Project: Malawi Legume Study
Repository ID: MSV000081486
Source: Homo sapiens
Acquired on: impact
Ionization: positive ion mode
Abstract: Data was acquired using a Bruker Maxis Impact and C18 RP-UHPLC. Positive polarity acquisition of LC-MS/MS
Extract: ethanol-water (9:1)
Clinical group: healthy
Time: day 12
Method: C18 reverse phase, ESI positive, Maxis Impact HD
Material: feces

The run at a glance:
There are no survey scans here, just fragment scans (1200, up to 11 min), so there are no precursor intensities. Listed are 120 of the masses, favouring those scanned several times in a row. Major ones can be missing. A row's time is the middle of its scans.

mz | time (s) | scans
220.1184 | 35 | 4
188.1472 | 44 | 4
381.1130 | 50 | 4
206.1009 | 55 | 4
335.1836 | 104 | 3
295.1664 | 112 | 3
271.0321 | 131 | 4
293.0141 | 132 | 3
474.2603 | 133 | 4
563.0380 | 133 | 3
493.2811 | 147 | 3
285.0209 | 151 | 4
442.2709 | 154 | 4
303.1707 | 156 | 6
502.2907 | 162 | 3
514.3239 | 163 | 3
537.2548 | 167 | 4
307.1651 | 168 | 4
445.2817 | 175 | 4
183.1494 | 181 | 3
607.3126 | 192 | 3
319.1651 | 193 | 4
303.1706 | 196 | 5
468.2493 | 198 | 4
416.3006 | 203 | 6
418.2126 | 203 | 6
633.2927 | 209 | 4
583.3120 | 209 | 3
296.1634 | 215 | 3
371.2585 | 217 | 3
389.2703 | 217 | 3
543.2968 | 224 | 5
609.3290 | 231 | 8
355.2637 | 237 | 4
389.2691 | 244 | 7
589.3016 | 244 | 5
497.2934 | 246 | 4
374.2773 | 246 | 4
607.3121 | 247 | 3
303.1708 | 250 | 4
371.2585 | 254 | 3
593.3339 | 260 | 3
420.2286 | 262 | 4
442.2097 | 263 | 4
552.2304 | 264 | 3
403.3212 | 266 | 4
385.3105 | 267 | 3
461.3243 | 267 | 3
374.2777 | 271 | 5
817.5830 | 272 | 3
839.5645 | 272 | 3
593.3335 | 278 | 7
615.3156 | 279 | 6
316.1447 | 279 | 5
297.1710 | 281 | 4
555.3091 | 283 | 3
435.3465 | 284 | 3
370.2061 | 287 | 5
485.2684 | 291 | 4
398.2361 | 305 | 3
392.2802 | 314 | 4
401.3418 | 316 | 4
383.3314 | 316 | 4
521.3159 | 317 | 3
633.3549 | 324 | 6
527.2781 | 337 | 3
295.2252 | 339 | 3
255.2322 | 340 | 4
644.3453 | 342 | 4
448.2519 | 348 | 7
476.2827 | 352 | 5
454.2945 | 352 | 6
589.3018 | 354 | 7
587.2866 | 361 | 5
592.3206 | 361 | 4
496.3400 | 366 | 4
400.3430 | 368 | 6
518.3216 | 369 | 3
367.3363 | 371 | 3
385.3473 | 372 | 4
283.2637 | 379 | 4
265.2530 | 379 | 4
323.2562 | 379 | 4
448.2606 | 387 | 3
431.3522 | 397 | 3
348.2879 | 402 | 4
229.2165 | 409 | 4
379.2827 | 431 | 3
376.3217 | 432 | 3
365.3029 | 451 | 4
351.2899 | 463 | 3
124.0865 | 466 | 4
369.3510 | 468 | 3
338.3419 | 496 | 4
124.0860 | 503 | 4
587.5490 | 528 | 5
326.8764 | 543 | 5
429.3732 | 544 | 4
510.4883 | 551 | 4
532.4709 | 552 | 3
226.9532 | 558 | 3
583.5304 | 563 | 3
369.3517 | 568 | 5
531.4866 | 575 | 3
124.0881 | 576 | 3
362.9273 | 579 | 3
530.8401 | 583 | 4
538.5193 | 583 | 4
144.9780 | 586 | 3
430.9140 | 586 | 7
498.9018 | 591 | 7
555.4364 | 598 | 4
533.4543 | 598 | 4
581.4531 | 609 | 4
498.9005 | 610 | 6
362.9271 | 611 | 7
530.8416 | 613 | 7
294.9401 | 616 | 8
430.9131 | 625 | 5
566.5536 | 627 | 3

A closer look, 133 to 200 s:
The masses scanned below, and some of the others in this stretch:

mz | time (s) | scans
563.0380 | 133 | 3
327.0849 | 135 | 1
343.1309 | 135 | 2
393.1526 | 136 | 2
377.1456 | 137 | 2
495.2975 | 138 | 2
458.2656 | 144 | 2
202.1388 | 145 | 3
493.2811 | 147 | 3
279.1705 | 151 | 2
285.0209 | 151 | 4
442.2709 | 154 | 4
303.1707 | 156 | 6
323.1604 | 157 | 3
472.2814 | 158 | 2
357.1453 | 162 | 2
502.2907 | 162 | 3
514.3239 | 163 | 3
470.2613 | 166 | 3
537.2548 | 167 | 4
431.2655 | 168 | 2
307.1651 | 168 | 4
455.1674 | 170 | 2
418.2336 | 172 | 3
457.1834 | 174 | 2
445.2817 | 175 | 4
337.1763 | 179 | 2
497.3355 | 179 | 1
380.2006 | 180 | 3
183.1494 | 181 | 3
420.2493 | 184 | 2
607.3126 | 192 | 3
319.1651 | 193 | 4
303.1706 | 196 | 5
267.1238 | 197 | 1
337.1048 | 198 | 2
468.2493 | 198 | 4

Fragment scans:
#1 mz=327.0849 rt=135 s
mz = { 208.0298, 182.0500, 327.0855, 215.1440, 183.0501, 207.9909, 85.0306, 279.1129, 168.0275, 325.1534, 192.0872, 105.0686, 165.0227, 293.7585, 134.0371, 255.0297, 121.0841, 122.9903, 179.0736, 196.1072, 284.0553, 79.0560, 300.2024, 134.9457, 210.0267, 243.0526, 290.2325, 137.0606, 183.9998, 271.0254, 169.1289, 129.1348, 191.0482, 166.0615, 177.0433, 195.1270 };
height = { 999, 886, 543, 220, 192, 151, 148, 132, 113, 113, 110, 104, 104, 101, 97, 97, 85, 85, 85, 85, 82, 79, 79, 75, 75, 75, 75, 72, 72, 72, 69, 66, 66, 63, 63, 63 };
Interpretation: Best ion formula, uncertain: C11H15N6O4S+. A better scan would help confirm this. Estimated probability 0.52.
Structure candidates for C11H14N6O4S [M+H]+, most likely first:
CSc1nc(NC(=O)NC(C(=O)O)C(C)O)c2[nH]cnc2n1, p=0.21
not listed, p=0.79

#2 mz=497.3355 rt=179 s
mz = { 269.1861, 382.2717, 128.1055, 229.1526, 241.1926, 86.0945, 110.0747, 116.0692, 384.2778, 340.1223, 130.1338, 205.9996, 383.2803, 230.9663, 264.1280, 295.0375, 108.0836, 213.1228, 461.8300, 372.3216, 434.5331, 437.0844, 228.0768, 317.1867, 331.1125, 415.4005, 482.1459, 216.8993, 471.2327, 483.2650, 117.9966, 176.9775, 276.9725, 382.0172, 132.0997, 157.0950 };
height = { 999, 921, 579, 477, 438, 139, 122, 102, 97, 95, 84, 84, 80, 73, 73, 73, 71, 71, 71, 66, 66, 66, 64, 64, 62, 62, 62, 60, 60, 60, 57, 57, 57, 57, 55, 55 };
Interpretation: Best ion formula, uncertain: C25H45N4O6+. Estimated probability 0.59.
Structure candidates for C25H44N4O6 [M+H]+, most likely first:
CCC(C)C(NC(=O)C(CC(C)C)NC(C)=O)C(=O)NC(CC(C)C)C(=O)N1CCCC1C(=O)O (in silico), p=0.05
CCC(C)C(NC(C)=O)C(=O)NC(C(=O)NC(C(=O)N1CCCC1C(=O)O)C(C)CC)C(C)CC (in silico), p=0.05
CCC(C)CCC(N)C(O)C(=O)NC(CC(C)C)C(=O)N1CCCC1C(=O)N1CCCC1C(=O)O, p=0.05
not listed, p=0.85

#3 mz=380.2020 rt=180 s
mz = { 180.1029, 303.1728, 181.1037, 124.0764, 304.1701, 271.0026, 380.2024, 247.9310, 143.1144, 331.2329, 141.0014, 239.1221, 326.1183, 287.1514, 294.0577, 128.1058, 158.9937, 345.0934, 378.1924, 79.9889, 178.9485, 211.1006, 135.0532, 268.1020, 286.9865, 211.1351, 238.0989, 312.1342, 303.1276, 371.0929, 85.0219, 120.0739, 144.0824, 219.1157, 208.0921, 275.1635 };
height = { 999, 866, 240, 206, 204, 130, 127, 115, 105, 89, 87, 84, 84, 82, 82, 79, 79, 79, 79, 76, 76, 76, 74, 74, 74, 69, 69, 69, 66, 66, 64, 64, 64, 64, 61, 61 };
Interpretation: By mass alone: 124.0764 C7H10NO+. Ranked ion formulas (unconfirmed): C17H35NO4PS+ 0.14.

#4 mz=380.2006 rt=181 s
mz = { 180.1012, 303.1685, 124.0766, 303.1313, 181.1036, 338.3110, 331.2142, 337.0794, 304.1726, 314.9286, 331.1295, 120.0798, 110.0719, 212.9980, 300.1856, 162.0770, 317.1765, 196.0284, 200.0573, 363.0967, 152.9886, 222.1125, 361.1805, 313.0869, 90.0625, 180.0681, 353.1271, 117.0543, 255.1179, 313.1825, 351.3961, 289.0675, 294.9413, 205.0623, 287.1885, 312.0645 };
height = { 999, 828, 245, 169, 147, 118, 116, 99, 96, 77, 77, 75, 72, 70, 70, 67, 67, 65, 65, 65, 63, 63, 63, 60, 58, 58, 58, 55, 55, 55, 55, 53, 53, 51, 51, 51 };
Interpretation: By mass alone: 124.0766 C7H10NO+, 117.0543 C5H9O3+.

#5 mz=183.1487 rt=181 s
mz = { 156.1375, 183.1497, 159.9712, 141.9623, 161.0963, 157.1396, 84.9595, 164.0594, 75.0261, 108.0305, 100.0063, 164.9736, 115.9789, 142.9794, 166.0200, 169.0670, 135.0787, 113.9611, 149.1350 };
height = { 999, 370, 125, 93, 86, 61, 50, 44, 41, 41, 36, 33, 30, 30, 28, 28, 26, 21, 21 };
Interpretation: Mass differences fit HCN to 156.1375. Ion C10H19N2O+, likely [M+H]+ of C10H18N2O; structure open. Estimated probability 0.79.

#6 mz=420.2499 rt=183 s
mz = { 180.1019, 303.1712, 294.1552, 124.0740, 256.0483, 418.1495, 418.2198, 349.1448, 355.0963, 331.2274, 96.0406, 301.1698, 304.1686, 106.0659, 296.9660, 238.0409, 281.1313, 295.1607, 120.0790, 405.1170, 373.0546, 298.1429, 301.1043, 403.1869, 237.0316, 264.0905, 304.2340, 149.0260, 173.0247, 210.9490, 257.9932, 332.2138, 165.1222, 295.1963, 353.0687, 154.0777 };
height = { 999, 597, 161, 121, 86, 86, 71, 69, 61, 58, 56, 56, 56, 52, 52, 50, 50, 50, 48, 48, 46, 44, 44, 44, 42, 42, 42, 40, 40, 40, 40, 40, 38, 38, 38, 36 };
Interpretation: Best ion formula, uncertain: C22H34N3O5+. Estimated probability 0.65.

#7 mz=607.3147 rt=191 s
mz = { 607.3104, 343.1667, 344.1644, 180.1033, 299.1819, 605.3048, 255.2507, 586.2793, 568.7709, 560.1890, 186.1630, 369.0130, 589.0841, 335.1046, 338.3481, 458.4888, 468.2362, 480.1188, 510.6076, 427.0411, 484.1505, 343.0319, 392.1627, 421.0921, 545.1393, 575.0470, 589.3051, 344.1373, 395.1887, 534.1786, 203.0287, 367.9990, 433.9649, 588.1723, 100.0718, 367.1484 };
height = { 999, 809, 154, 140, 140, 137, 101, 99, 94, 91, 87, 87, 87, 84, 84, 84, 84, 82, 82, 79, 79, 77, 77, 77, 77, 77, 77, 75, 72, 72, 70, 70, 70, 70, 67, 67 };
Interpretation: Best ion formula, uncertain: C33H43N4O7+. A better scan would help confirm this. Estimated probability 0.81.

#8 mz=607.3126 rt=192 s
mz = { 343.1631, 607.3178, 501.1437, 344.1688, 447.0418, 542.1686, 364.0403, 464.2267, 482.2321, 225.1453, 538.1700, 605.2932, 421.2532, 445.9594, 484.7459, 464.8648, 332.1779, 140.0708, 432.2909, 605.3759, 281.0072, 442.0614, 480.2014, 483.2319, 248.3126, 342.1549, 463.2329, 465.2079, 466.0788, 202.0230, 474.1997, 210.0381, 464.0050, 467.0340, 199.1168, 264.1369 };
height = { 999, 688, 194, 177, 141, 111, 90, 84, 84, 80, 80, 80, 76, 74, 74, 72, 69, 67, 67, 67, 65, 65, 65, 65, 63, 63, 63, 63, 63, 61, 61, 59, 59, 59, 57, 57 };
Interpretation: Best ion formula, uncertain: C33H43N4O7+. A better scan would help confirm this. Estimated probability 0.81.

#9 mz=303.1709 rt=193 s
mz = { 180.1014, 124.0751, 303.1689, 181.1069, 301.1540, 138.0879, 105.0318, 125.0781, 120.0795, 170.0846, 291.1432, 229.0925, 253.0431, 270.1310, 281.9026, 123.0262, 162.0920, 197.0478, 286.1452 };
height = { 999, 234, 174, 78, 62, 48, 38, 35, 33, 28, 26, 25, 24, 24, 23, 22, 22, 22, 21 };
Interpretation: Best ion formula, uncertain: C17H23N2O3+. Estimated probability 0.53.

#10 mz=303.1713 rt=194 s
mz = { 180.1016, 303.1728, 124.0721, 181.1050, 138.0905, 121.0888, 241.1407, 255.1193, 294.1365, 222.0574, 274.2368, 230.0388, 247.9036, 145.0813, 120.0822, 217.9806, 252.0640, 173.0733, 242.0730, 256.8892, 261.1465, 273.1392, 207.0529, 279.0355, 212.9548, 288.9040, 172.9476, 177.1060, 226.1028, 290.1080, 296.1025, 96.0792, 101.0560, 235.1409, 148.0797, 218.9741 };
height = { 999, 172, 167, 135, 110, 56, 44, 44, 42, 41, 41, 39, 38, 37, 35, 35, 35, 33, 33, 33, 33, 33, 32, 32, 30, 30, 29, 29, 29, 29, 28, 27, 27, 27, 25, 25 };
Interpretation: Ion C17H23N2O3+, likely [M+H]+ of C17H22N2O3; structure open. A better scan would help confirm this. Estimated probability 0.86.

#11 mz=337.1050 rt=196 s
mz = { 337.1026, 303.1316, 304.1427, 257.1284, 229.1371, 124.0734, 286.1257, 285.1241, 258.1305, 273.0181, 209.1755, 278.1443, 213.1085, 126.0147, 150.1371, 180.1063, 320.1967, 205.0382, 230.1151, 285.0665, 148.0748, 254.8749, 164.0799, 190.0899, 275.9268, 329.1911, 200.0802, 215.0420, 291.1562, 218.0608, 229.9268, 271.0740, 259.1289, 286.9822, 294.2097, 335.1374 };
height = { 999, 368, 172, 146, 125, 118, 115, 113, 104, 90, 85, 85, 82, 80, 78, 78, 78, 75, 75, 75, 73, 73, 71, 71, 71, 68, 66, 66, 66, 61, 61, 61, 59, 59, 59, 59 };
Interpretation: Best ion formula, uncertain: C18H18NaO5+. Another ion of the same compound would help confirm this.

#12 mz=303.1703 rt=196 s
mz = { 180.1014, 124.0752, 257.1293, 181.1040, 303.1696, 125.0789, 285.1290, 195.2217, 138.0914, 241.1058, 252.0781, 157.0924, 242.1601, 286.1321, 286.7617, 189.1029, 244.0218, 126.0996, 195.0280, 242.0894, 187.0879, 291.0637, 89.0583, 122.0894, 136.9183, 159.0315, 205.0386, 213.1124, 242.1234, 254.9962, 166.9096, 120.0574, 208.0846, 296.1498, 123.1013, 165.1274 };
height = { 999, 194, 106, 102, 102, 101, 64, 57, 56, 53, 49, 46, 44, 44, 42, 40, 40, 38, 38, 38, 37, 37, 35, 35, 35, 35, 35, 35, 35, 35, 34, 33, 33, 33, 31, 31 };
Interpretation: Mass differences fit C2H6O to 257.1293. Fragments: 257.1293 C15H17N2O2+, 180.1014 C10H14NO2+, 138.0914 C8H12NO+, 124.0752 C7H10NO+. Ion C17H23N2O3+, likely [M+H]+ of C17H22N2O3; structure open. Estimated probability 0.83.

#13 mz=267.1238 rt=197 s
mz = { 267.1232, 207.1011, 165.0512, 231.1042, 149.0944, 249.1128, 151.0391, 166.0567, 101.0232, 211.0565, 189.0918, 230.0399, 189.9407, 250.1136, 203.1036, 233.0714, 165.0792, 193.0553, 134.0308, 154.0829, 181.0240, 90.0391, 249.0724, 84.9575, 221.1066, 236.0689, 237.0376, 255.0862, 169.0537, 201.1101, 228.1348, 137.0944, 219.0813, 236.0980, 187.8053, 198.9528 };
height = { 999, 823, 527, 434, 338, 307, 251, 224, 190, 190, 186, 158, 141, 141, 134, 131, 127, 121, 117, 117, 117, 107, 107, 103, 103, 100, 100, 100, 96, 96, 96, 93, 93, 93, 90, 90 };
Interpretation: Mass differences fit H2O to 249.1128, C2H4O2 to 207.1011. Peaks explained: 249.1128 C14H17O4+, 207.1011 C12H15O3+, 151.0391 C8H7O3+, 101.0232 C4H5O3+. Ion C14H19O5+, likely [M+H]+ of C14H18O5; structure open.

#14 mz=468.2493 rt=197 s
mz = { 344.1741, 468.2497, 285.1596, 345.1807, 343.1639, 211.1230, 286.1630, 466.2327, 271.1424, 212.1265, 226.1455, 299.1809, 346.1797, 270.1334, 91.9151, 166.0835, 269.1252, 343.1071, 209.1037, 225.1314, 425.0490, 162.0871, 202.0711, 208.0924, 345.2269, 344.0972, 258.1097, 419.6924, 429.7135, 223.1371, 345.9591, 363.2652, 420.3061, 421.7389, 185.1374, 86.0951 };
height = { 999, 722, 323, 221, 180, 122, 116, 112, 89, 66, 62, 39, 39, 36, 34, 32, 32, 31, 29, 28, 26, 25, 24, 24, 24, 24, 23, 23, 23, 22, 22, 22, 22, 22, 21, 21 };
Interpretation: Ranked ion formulas (unconfirmed): C26H34N3O5+ 0.28.

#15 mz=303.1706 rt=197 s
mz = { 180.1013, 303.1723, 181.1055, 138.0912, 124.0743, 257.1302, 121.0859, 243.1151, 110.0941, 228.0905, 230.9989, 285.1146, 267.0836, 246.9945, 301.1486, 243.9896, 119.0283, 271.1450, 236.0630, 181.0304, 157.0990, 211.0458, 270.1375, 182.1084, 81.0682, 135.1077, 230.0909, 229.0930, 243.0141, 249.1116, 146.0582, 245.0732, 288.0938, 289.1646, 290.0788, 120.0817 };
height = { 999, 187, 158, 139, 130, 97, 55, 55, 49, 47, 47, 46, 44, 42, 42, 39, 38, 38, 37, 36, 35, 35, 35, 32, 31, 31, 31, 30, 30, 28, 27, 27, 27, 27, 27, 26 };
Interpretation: Ion C17H23N2O3+, likely [M+H]+ of C17H22N2O3; structure open. Estimated probability 0.90.

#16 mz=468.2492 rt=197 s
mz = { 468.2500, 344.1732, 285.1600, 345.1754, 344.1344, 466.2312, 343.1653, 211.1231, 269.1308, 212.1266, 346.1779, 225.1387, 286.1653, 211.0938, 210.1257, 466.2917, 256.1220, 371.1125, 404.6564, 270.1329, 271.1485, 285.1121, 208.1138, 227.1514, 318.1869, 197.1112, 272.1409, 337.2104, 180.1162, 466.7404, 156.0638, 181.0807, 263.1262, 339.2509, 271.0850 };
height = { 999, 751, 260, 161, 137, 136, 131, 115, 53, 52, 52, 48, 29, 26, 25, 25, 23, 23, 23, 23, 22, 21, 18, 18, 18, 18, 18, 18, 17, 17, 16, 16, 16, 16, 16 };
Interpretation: Ranked ion formulas (unconfirmed): C26H34N3O5+ 0.26.

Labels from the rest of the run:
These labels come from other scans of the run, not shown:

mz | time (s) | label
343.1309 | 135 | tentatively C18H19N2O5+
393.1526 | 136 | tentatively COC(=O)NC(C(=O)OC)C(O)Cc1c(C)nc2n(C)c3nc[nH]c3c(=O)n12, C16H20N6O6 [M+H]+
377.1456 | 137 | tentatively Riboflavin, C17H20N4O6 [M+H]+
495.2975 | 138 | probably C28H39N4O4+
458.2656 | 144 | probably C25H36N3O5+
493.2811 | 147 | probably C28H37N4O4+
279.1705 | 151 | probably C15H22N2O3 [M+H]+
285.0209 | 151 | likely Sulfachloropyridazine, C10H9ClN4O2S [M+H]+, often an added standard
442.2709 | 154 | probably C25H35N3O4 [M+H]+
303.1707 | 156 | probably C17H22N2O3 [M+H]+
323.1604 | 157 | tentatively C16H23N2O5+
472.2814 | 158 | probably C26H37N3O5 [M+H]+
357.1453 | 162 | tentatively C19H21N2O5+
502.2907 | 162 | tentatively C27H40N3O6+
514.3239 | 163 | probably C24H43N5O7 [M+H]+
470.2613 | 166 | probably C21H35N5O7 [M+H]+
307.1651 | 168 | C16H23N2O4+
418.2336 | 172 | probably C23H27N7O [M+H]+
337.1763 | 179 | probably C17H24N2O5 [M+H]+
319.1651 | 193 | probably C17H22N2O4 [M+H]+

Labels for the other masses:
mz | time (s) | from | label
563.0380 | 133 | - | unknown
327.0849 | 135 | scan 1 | tentatively C11H15N6O4S+
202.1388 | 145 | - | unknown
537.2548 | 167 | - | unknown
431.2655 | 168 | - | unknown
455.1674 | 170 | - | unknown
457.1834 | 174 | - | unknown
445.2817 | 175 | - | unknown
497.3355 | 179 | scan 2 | tentatively C25H45N4O6+
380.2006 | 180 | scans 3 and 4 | unknown
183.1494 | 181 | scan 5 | probably C10H18N2O [M+H]+
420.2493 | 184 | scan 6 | tentatively C22H34N3O5+
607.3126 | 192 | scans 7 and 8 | tentatively C33H43N4O7+
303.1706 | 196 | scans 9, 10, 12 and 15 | probably C17H22N2O3 [M+H]+
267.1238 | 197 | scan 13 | probably C14H18O5 [M+H]+
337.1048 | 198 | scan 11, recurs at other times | tentatively C18H18NaO5+ (perhaps background, or a peak's tail)
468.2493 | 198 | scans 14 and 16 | unknown